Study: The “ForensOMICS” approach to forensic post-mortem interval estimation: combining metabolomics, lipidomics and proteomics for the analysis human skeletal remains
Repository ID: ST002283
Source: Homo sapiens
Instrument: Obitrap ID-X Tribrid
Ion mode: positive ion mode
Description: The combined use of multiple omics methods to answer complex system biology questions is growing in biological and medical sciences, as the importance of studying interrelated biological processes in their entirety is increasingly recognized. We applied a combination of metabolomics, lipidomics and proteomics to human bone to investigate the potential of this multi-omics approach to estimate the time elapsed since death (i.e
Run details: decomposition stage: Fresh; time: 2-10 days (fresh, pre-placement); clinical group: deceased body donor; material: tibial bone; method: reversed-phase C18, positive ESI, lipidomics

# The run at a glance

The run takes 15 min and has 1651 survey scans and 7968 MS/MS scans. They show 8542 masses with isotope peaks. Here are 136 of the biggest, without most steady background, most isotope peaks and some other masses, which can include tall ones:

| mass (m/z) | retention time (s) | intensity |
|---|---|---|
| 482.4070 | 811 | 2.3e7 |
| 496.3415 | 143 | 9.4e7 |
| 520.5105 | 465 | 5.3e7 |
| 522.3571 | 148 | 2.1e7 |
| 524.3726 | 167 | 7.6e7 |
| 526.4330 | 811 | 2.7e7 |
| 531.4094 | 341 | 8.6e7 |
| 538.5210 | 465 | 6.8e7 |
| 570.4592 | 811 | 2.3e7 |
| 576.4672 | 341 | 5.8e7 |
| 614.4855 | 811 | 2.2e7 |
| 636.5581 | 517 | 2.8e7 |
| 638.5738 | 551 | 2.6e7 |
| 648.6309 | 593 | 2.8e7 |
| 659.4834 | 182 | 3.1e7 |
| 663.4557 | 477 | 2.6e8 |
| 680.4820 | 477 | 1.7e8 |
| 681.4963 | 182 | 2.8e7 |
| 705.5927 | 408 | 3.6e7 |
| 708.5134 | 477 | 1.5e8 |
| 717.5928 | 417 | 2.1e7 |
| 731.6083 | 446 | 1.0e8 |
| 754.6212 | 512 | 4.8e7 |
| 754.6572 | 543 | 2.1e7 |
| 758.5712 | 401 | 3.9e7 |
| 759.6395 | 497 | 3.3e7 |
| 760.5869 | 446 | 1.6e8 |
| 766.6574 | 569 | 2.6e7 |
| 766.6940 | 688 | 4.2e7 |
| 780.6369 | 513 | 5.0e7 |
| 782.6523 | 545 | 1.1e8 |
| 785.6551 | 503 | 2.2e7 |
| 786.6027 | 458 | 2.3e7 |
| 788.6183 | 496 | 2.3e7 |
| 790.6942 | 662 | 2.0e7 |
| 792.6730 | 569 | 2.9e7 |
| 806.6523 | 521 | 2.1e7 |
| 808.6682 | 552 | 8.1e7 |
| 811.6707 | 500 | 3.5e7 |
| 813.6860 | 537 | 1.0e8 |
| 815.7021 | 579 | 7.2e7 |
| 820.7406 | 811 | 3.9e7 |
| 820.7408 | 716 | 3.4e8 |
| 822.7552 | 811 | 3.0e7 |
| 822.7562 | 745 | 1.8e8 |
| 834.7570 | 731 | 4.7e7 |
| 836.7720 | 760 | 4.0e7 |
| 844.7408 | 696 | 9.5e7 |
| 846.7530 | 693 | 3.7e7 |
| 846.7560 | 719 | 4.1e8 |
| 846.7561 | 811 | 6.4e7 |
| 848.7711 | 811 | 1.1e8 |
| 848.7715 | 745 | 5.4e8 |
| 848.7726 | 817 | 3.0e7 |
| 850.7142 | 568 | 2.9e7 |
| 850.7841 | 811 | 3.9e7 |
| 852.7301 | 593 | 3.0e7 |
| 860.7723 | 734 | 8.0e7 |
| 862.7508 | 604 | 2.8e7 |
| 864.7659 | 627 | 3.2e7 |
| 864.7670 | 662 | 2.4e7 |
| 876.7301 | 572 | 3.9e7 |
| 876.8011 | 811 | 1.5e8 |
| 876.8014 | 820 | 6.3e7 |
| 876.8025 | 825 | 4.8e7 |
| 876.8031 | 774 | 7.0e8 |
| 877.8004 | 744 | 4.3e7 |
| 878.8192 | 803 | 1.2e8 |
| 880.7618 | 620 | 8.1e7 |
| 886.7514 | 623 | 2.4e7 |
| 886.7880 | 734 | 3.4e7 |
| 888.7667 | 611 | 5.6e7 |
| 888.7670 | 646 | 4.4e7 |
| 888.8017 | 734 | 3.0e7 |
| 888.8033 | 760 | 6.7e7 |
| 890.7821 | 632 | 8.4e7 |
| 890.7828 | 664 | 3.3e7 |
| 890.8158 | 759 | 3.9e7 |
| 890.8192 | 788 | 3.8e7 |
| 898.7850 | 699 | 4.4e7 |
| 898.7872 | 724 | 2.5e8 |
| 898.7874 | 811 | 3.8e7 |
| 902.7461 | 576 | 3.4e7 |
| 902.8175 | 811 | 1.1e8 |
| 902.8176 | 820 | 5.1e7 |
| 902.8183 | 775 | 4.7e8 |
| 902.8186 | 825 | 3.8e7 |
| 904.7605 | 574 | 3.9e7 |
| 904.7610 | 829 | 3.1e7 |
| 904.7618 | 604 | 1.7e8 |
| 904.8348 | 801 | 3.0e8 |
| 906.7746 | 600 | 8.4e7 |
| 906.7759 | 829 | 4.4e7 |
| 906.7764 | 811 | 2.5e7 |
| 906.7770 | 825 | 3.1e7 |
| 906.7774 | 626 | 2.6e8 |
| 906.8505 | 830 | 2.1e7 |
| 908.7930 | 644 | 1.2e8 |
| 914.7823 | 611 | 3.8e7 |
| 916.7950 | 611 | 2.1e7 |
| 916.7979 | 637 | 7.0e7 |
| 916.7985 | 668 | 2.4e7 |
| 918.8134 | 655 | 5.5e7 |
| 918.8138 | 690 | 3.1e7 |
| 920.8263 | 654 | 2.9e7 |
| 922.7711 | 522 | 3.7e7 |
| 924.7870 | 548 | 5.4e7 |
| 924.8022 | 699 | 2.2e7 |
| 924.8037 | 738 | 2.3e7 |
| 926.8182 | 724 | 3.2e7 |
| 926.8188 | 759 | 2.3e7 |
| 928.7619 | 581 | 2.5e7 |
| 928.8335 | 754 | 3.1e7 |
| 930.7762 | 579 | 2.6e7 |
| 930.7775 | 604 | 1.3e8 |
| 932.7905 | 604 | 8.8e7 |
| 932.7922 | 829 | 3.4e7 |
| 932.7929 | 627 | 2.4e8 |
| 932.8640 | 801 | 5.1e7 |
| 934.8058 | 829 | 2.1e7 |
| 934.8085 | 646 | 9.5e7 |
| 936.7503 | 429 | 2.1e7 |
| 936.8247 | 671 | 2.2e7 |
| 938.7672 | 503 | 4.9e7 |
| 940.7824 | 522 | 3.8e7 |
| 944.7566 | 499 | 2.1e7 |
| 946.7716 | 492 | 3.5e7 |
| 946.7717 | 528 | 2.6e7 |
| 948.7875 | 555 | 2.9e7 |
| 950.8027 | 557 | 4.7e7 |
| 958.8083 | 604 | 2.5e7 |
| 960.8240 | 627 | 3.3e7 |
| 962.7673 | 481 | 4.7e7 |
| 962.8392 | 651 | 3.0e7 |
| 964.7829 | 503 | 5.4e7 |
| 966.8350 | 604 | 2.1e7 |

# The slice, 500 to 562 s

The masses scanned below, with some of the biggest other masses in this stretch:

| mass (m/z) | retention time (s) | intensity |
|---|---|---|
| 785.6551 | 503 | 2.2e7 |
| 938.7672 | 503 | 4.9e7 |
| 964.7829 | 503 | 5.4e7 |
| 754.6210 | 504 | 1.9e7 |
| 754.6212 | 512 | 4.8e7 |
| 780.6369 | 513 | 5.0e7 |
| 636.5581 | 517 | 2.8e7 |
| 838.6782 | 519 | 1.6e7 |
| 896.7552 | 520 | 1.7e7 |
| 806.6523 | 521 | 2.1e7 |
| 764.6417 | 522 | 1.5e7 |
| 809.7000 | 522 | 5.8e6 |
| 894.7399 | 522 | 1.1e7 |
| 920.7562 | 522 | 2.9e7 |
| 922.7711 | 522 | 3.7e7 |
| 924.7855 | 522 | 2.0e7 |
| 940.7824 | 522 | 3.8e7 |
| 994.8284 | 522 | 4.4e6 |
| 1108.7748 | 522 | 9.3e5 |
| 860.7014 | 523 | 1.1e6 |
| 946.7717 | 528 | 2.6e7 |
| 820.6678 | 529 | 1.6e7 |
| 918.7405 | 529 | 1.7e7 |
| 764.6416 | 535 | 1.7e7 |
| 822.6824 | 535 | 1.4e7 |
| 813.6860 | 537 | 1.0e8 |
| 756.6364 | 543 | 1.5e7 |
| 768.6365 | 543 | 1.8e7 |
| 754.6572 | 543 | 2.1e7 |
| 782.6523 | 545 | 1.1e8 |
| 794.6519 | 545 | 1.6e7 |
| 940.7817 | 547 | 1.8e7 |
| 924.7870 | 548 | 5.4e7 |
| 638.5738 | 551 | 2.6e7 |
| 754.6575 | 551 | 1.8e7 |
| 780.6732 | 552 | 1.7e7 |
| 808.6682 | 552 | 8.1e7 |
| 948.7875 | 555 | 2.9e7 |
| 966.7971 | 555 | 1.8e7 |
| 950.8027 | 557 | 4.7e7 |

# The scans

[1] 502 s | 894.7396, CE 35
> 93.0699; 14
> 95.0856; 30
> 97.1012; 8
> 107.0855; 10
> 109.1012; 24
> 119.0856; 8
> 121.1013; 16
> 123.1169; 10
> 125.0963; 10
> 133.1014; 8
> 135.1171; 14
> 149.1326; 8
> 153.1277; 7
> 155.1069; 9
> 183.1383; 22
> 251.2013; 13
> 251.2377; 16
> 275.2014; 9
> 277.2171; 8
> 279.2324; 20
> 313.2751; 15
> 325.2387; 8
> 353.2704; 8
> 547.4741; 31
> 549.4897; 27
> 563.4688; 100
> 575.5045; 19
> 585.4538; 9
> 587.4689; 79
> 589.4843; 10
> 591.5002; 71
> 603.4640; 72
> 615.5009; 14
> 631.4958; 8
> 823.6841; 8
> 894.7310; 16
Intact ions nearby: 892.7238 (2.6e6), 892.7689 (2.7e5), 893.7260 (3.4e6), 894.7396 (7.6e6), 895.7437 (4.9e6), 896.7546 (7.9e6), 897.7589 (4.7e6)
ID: Low-mass fragments fit 155.1069 C9H15O2+, 153.1277 C10H17O+, 149.1326 C11H17+, 133.1014 C10H13+, 125.0963 C8H13O+, 123.1169 C9H15+, 119.0856 C9H11+, 109.1012 C8H13+, 107.0855 C8H11+, 97.1012 C7H13+, 95.0856 C7H11+, 93.0699 C7H9+.

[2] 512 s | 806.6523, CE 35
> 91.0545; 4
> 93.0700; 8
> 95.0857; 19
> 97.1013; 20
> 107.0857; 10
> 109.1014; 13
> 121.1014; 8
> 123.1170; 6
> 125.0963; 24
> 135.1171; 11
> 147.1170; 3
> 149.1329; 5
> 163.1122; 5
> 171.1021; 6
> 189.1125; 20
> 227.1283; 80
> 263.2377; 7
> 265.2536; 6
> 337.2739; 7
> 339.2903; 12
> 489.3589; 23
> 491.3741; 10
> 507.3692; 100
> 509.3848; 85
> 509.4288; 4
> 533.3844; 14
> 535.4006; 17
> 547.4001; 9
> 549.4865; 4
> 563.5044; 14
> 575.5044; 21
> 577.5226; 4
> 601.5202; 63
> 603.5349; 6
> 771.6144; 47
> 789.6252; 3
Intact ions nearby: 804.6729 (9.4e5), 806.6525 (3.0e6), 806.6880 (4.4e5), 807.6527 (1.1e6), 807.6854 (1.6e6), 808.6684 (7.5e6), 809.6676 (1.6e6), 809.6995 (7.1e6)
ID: Ion formula probably C48H88NO8+.
Assigned peaks: 93.0700: C7H9+; 95.0857: C7H11+; 97.1013: C7H13+; 107.0857: C8H11+; 109.1014: C8H13+; 123.1170: C9H15+; 125.0963: C8H13O+; 149.1329: C11H17+; 163.1122: C11H15O+; 171.1021: C9H15O3+; 189.1125: C9H17O4+; 227.1283: C12H19O4+; 263.2377: C18H31O+; 265.2536: C18H33O+; 337.2739: C21H37O3+; 339.2903: C21H39O3+; 489.3589: C30H49O5+; 491.3741: C30H51O5+; 507.3692: C30H51O6+; 509.3848: C30H53O6+; 533.3844: C32H53O6+; 535.4006: C32H55O6+; 547.4001: C33H55O6+; 549.4865: C35H65O4+; 563.5044: C36H67O4+; 575.5044: C37H67O4+; 601.5202: C39H69O4+; 603.5349: C39H71O4+; 771.6144: C48H83O7+

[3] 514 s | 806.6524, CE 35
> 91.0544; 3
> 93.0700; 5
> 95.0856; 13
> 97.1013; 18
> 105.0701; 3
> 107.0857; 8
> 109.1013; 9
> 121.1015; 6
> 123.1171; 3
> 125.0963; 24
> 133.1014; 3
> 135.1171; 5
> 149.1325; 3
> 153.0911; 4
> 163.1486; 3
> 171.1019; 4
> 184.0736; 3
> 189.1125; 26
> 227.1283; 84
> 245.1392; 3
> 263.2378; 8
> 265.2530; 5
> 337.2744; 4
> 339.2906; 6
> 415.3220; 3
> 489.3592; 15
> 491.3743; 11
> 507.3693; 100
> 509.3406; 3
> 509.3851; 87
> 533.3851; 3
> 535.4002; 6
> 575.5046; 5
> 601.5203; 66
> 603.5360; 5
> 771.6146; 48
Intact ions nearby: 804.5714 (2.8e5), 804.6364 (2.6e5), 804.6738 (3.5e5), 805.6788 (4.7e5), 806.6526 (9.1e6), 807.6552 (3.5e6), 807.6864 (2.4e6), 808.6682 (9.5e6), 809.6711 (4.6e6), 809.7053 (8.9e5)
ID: Ion formula probably C48H88NO8+.
Assigned peaks: 93.0700: C7H9+; 95.0856: C7H11+; 97.1013: C7H13+; 107.0857: C8H11+; 109.1013: C8H13+; 125.0963: C8H13O+; 189.1125: C9H17O4+; 227.1283: C12H19O4+; 263.2378: C18H31O+; 265.2530: C18H33O+; 337.2744: C21H37O3+; 339.2906: C21H39O3+; 489.3592: C30H49O5+; 491.3743: C30H51O5+; 507.3693: C30H51O6+; 509.3851: C30H53O6+; 535.4002: C32H55O6+; 575.5046: C37H67O4+; 601.5203: C39H69O4+; 603.5360: C39H71O4+; 771.6146: C48H83O7+

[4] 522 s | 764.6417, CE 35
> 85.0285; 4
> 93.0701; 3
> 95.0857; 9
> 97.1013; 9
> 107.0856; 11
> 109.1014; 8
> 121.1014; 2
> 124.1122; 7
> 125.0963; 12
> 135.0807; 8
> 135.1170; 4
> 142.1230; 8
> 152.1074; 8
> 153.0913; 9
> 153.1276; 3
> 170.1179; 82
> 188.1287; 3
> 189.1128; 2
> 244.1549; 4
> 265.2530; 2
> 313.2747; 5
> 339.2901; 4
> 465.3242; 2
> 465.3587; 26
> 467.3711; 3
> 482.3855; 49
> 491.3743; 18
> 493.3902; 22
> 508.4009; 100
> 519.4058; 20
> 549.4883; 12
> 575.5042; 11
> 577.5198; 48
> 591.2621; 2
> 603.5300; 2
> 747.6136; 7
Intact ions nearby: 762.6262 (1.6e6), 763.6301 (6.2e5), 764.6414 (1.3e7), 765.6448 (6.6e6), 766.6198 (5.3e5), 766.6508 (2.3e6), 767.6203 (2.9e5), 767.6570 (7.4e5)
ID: C46H86NO7+; most likely C46H85NO7 as [M+H]+. No structure assigned. Class: Glycerolipids.
Assigned peaks: 95.0857: C7H11+; 97.1013: C7H13+; 107.0856: C8H11+; 109.1014: C8H13+; 124.1122: C8H14N+; 125.0963: C8H13O+; 135.0807: C9H11O+; 142.1230: C8H16NO+; 152.1074: C9H14NO+; 153.0913: C9H13O2+; 170.1179: C9H16NO2+; 244.1549: C12H22NO4+; 313.2747: C19H37O3+; 465.3587: C28H49O5+; 482.3855: C28H52NO5+; 491.3743: C30H51O5+; 493.3902: C30H53O5+; 508.4009: C30H54NO5+; 519.4058: C32H55O5+; 549.4883: C35H65O4+; 575.5042: C37H67O4+; 577.5198: C37H69O4+; 747.6136: C46H83O7+
Possible structures for C46H85NO7 [M+H]+ (probability): CCCCCCCCC=CCCCCCCCC(=O)OC(COC(=O)CCCCCCCCCCCCCCC)COC(=O)CCCCCCCC(N)=O (in silico) (0.08); CCCCCCCCC=CCCCCCCCC(=O)OCC(COC(=O)CCCCCCCCCCCCCCC)OC(=O)CCCCCCCC(N)=O (in silico) (0.05); CCCCCCCCC=CCCCCCCCC(=O)OCC(COC(=O)CCCCCCCC(N)=O)OC(=O)CCCCCCCCCCCCCCC (in silico) (0.03); not listed (0.84)

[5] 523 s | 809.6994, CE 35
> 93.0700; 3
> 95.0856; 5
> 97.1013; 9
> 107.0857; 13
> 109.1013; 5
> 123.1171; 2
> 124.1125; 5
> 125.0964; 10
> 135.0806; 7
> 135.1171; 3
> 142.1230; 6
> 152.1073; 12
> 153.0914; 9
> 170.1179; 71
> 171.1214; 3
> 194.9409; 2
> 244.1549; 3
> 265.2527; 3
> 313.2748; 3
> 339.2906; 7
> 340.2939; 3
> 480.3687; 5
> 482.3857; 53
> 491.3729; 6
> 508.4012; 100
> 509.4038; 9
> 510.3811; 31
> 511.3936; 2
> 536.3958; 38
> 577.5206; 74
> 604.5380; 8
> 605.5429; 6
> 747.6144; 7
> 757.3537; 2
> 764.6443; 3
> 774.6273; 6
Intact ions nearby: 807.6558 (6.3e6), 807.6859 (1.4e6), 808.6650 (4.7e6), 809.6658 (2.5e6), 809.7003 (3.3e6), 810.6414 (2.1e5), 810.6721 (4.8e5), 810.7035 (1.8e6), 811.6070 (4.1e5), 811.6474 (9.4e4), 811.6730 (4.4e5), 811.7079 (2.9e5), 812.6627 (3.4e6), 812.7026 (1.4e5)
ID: Low-mass fragments fit 170.1179 C9H16NO2+, 153.0914 C9H13O2+, 152.1073 C9H14NO+, 142.1230 C8H16NO+, 135.0806 C9H11O+, 125.0964 C8H13O+, 109.1013 C8H13+, 107.0857 C8H11+, 97.1013 C7H13+, 95.0856 C7H11+.

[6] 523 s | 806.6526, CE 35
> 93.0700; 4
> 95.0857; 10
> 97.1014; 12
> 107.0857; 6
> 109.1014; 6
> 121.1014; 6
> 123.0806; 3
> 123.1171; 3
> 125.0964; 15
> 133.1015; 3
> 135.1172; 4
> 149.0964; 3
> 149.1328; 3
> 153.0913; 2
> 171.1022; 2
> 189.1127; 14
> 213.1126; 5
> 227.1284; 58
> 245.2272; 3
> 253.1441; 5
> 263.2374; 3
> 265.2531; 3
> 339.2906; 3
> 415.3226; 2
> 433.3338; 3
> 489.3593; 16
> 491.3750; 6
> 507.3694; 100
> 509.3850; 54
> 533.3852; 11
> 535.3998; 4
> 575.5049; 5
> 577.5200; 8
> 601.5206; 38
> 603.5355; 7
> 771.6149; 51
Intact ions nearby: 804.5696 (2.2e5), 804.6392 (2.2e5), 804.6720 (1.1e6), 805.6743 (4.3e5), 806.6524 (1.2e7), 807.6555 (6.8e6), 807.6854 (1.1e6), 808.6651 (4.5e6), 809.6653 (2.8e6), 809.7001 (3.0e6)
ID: Ion formula probably C48H88NO8+.
Assigned peaks: 93.0700: C7H9+; 95.0857: C7H11+; 97.1014: C7H13+; 107.0857: C8H11+; 109.1014: C8H13+; 125.0964: C8H13O+; 189.1127: C9H17O4+; 213.1126: C11H17O4+; 227.1284: C12H19O4+; 253.1441: C14H21O4+; 489.3593: C30H49O5+; 491.3750: C30H51O5+; 507.3694: C30H51O6+; 509.3850: C30H53O6+; 533.3852: C32H53O6+; 535.3998: C32H55O6+; 575.5049: C37H67O4+; 577.5200: C37H69O4+; 601.5206: C39H69O4+; 603.5355: C39H71O4+; 771.6149: C48H83O7+

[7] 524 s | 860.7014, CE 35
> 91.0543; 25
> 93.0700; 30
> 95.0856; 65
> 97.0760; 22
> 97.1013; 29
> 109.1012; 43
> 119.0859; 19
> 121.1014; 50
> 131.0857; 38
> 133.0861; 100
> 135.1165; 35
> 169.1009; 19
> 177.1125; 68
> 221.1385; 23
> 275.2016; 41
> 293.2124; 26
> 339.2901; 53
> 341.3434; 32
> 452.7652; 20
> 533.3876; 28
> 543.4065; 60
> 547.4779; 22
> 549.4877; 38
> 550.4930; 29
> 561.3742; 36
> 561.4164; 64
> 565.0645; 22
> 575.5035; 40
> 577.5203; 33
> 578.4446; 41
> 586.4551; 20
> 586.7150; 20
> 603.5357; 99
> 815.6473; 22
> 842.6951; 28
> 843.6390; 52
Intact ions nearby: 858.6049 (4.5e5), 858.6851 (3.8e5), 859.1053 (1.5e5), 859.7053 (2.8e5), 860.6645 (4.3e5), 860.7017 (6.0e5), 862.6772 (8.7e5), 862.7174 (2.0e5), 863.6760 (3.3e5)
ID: Low-mass fragments fit 169.1009 C13H13+, 133.0861 C6H13O3+, 131.0857 C10H11+, 119.0859 C9H11+, 109.1012 C8H13+, 97.1013 C7H13+, 97.0760 C5H9N2+, 95.0856 C7H11+, 93.0700 C7H9+, 91.0543 C7H7+. Commonly read as 133.0861 (polyethylene glycol unit), 91.0543 (benzyl or tropylium), though other structures fit.

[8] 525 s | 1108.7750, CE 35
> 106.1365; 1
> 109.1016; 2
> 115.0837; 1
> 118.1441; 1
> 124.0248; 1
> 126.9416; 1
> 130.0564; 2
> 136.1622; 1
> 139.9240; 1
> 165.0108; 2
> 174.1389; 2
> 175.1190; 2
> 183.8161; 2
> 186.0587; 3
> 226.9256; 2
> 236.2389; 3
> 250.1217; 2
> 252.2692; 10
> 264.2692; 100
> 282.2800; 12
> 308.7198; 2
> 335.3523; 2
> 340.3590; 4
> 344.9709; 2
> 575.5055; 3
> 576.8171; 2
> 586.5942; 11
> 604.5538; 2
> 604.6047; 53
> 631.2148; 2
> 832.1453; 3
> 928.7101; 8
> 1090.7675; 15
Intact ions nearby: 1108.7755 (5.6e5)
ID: C58H110NO18+; most likely C58H109NO18 as [M+H]+. No structure assigned. Class: Sphingolipids.
Assigned peaks: 252.2692: C17H34N+; 264.2692: C18H34N+; 282.2800: C18H36NO+; 340.3590: C22H46NO+; 928.7101: C52H98NO12+
Possible structures for C58H109NO18 [M+H]+ (probability): CCCCCCCCCCCCCC=CC(O)C(COC1OC(CO)C(OC2OC(CO)C(OC3OC(CO)C(O)C(O)C3O)C(O)C2O)C(O)C1O)NC(=O)CCCCCCCCCCCCCCCCCCCCC (0.29); CCCCCCCCCCCCCC=CC(O)C(COC1OC(COC2OC(CO)C(OC3OC(CO)C(O)C(O)C3O)C(O)C2O)C(O)C(O)C1O)NC(=O)CCCCCCCCCCCCCCCCCCCCC (0.10); iGb3Cer d18:1/22:0, CCCCCCCCCCCCCC=CC(O)C(COC1OC(CO)C(OC2OC(CO)C(O)C(OC3OC(CO)C(O)C(O)C3O)C2O)C(O)C1O)NC(=O)CCCCCCCCCCCCCCCCCCCCC (0.06); not listed (0.55)

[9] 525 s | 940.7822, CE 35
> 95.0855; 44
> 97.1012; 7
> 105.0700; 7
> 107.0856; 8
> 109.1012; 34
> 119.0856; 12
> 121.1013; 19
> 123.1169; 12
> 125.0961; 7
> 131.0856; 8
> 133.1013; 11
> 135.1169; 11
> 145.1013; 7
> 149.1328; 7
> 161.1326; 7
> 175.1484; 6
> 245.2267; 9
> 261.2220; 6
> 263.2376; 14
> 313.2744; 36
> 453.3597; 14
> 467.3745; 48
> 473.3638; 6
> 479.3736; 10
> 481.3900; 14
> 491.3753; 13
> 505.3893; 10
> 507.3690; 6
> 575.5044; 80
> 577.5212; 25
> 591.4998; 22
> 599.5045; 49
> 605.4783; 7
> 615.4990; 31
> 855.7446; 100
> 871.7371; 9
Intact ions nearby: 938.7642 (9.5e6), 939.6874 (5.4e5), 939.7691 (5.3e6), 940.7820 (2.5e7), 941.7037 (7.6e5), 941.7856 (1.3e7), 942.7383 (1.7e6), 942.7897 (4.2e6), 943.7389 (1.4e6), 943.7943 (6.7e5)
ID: Low-mass fragments fit 161.1326 C12H17+, 149.1328 C11H17+, 145.1013 C11H13+, 133.1013 C10H13+, 131.0856 C10H11+, 125.0961 C8H13O+, 123.1169 C9H15+, 119.0856 C9H11+, 109.1012 C8H13+, 107.0856 C8H11+, 105.0700 C8H9+, 97.1012 C7H13+, 95.0855 C7H11+.

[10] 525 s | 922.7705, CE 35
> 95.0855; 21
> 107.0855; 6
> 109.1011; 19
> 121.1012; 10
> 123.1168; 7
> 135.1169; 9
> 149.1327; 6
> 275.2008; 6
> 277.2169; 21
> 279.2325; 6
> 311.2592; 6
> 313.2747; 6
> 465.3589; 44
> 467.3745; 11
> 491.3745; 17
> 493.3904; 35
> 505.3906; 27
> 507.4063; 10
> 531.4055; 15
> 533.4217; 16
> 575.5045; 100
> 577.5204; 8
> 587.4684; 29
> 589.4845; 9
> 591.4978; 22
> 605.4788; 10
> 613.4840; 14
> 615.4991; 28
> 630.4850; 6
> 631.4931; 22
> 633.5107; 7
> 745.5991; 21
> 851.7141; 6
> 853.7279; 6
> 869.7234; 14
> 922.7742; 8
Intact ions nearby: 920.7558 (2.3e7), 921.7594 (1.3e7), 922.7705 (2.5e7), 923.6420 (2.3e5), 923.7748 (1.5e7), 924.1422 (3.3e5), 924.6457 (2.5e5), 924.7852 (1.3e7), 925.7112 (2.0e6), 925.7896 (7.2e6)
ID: Low-mass fragments fit 149.1327 C11H17+, 123.1168 C9H15+, 109.1011 C8H13+, 107.0855 C8H11+, 95.0855 C7H11+. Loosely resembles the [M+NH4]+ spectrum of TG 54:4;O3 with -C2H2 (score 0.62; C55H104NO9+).

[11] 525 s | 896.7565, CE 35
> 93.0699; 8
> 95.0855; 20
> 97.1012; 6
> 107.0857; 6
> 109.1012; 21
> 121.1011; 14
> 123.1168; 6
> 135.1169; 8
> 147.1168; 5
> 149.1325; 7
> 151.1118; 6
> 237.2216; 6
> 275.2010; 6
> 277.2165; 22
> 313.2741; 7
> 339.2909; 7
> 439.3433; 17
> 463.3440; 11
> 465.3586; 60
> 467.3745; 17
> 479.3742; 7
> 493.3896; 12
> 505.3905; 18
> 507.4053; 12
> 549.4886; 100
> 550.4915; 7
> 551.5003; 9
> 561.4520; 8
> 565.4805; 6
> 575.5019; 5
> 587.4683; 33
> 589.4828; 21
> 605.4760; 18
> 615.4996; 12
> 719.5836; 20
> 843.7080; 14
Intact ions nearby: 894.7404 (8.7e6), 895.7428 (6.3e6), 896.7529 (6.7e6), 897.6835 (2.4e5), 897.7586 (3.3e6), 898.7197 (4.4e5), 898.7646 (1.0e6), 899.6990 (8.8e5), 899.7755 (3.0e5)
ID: Low-mass fragments fit 151.1118 C10H15O+, 149.1325 C11H17+, 147.1168 C11H15+, 123.1168 C9H15+, 109.1012 C8H13+, 107.0857 C8H11+, 97.1012 C7H13+, 95.0855 C7H11+, 93.0699 C7H9+.

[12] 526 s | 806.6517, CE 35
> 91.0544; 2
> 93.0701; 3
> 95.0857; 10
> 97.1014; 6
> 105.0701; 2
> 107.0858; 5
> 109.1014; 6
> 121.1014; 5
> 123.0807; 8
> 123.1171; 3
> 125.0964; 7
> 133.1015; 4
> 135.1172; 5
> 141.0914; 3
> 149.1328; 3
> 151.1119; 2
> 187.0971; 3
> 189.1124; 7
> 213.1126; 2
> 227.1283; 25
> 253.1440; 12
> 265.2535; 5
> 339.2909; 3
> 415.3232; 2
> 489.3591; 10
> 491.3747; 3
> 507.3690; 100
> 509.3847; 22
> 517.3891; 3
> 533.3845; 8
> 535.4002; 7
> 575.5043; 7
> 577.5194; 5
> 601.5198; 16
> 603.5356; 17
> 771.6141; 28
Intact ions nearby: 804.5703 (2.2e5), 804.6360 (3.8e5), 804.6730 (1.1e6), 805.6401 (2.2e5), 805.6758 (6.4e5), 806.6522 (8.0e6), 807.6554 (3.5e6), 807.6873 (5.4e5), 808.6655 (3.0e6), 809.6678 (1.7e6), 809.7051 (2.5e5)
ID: Ion formula probably C48H88NO8+.
Assigned peaks: 95.0857: C7H11+; 97.1014: C7H13+; 107.0858: C8H11+; 109.1014: C8H13+; 123.0807: C8H11O+; 125.0964: C8H13O+; 189.1124: C9H17O4+; 227.1283: C12H19O4+; 253.1440: C14H21O4+; 265.2535: C18H33O+; 489.3591: C30H49O5+; 507.3690: C30H51O6+; 509.3847: C30H53O6+; 533.3845: C32H53O6+; 535.4002: C32H55O6+; 575.5043: C37H67O4+; 577.5194: C37H69O4+; 601.5198: C39H69O4+; 603.5356: C39H71O4+; 771.6141: C48H83O7+

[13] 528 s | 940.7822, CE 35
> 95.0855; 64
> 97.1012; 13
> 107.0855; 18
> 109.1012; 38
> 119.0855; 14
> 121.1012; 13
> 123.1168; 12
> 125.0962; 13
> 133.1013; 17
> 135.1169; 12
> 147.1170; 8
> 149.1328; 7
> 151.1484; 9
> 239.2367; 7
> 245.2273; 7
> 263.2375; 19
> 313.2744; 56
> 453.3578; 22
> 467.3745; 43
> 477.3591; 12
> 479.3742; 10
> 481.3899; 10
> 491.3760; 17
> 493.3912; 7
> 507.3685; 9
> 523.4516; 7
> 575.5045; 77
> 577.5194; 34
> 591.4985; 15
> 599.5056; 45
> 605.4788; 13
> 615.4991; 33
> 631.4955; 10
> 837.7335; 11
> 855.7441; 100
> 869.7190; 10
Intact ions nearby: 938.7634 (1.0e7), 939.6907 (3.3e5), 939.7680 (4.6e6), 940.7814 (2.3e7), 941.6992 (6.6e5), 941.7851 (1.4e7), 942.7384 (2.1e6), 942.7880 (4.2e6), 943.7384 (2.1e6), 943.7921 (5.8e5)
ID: Low-mass fragments fit 151.1484 C11H19+, 149.1328 C11H17+, 147.1170 C11H15+, 133.1013 C10H13+, 125.0962 C8H13O+, 123.1168 C9H15+, 119.0855 C9H11+, 109.1012 C8H13+, 107.0855 C8H11+, 97.1012 C7H13+, 95.0855 C7H11+.

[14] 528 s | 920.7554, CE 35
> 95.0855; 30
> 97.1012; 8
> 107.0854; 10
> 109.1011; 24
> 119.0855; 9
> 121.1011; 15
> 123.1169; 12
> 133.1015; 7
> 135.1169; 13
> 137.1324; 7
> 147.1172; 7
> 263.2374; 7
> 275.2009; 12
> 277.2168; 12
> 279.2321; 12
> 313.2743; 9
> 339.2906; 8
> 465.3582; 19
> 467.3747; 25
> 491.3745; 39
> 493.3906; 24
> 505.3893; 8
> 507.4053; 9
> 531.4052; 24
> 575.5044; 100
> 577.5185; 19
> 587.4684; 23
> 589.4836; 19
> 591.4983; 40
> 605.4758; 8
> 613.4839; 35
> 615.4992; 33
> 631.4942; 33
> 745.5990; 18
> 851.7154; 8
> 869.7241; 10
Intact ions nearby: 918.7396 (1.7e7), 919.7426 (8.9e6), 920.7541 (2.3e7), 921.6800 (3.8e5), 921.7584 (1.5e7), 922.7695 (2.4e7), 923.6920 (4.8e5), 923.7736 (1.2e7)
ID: Ion formula probably C55H102NO9+.
Assigned peaks: 95.0855: C7H11+; 97.1012: C7H13+; 107.0854: C8H11+; 109.1011: C8H13+; 119.0855: C9H11+; 123.1169: C9H15+; 133.1015: C10H13+; 137.1324: C10H17+; 147.1172: C11H15+; 263.2374: C18H31O+; 275.2009: C18H27O2+; 277.2168: C18H29O2+; 279.2321: C18H31O2+; 313.2743: C19H37O3+; 339.2906: C21H39O3+; 465.3582: C28H49O5+; 467.3747: C28H51O5+; 491.3745: C30H51O5+; 493.3906: C30H53O5+; 505.3893: C31H53O5+; 507.4053: C31H55O5+; 531.4052: C33H55O5+; 575.5044: C37H67O4+; 577.5185: C37H69O4+; 587.4684: C37H63O5+; 589.4836: C37H65O5+; 591.4983: C37H67O5+; 605.4758: C37H65O6+; 615.4992: C39H67O5+; 631.4942: C39H67O6+; 745.5990: C46H81O7+

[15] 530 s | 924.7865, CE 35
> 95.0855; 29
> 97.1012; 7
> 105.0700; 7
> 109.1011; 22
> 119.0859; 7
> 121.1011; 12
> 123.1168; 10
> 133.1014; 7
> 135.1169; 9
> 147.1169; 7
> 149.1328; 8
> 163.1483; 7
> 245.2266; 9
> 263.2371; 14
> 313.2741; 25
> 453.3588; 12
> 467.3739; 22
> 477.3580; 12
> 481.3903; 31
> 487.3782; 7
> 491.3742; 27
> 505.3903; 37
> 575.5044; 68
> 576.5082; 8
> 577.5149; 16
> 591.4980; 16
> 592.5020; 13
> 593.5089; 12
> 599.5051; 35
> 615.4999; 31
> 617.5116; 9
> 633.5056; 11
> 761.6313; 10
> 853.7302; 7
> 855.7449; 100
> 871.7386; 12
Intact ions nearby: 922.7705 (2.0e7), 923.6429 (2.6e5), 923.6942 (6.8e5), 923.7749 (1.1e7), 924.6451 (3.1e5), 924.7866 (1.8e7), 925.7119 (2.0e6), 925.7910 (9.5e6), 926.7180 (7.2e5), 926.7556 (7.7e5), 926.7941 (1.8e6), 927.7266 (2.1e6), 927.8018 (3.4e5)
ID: Low-mass fragments fit 163.1483 C12H19+, 149.1328 C11H17+, 147.1169 C11H15+, 133.1014 C10H13+, 123.1168 C9H15+, 119.0859 C9H11+, 109.1011 C8H13+, 105.0700 C8H9+, 97.1012 C7H13+, 95.0855 C7H11+.

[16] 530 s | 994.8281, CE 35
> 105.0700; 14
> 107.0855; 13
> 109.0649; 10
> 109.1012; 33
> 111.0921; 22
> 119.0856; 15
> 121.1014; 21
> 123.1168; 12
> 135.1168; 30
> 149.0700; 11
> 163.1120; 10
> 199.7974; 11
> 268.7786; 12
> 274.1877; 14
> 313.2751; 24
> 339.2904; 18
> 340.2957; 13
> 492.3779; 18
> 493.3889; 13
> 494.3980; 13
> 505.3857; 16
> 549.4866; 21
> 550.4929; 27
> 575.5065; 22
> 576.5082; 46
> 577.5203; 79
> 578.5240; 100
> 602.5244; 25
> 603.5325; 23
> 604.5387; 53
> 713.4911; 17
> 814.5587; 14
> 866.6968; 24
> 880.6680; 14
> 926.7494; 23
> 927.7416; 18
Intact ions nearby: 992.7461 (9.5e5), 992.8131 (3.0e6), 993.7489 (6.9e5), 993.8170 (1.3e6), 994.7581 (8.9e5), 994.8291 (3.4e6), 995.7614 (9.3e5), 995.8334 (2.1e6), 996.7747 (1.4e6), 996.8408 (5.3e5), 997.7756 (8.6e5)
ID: Low-mass fragments fit 163.1120 C11H15O+, 123.1168 C9H15+, 119.0856 C9H11+, 111.0921 C6H11N2+, 109.1012 C8H13+, 109.0649 C7H9O+, 107.0855 C8H11+, 105.0700 C8H9+.

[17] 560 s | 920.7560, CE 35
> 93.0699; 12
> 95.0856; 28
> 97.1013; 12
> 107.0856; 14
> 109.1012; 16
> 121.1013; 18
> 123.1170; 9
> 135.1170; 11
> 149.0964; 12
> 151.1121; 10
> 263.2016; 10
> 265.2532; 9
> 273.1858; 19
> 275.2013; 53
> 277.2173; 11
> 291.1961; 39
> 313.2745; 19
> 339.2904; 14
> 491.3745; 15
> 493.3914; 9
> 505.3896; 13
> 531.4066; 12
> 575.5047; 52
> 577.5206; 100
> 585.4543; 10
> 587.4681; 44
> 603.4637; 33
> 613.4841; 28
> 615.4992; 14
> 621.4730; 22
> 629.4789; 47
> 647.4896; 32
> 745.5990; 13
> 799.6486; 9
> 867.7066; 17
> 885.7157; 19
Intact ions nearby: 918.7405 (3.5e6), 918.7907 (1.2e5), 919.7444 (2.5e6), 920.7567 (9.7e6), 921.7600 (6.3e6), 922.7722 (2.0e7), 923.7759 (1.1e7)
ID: C55H102NO9+; most likely C55H98O9 as [M+NH4]+. No structure assigned.
Assigned peaks: 93.0699: C7H9+; 95.0856: C7H11+; 97.1013: C7H13+; 107.0856: C8H11+; 109.1012: C8H13+; 123.1170: C9H15+; 149.0964: C10H13O+; 151.1121: C10H15O+; 263.2016: C17H27O2+; 265.2532: C18H33O+; 273.1858: C18H25O2+; 275.2013: C18H27O2+; 277.2173: C18H29O2+; 291.1961: C18H27O3+; 313.2745: C19H37O3+; 339.2904: C21H39O3+; 491.3745: C30H51O5+; 505.3896: C31H53O5+; 531.4066: C33H55O5+; 575.5047: C37H67O4+; 577.5206: C37H69O4+; 587.4681: C37H63O5+; 603.4637: C37H63O6+; 615.4992: C39H67O5+; 621.4730: C37H65O7+; 647.4896: C39H67O7+; 745.5990: C46H81O7+; 867.7066: C55H95O7+; 885.7157: C55H97O8+

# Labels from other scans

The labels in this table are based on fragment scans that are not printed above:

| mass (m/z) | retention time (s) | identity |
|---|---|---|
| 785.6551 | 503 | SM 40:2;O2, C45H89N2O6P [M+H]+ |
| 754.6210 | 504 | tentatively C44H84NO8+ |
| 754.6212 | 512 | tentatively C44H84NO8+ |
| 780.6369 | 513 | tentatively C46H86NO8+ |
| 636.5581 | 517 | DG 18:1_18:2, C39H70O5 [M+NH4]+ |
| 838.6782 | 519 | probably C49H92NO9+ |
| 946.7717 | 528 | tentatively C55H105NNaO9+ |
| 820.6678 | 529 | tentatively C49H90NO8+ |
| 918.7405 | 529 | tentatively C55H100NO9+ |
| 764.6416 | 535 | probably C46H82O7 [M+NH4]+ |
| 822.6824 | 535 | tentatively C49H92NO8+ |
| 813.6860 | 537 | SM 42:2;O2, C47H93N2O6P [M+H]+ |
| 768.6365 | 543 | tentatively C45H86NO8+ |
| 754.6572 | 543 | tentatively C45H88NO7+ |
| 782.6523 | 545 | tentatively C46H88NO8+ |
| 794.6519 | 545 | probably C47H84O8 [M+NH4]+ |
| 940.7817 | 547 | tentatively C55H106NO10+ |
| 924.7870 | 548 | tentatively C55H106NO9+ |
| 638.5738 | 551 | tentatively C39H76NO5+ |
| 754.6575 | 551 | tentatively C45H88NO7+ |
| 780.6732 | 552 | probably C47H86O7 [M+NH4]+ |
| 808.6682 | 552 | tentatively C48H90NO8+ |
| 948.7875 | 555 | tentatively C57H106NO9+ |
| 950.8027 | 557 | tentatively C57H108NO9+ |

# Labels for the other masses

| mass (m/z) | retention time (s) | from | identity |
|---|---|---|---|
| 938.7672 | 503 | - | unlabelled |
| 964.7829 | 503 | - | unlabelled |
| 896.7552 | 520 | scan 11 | unlabelled |
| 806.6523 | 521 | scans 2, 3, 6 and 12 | tentatively C48H88NO8+ |
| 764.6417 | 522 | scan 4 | probably C46H85NO7 [M+H]+ |
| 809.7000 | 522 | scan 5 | unlabelled |
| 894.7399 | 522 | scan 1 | unlabelled |
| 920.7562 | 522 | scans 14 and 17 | probably C55H98O9 [M+NH4]+ |
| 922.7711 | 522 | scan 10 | unlabelled |
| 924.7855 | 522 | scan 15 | unlabelled |
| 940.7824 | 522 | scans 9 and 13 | unlabelled |
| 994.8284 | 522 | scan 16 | unlabelled |
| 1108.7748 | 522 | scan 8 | probably C58H109NO18 [M+H]+ |
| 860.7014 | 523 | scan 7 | unlabelled |
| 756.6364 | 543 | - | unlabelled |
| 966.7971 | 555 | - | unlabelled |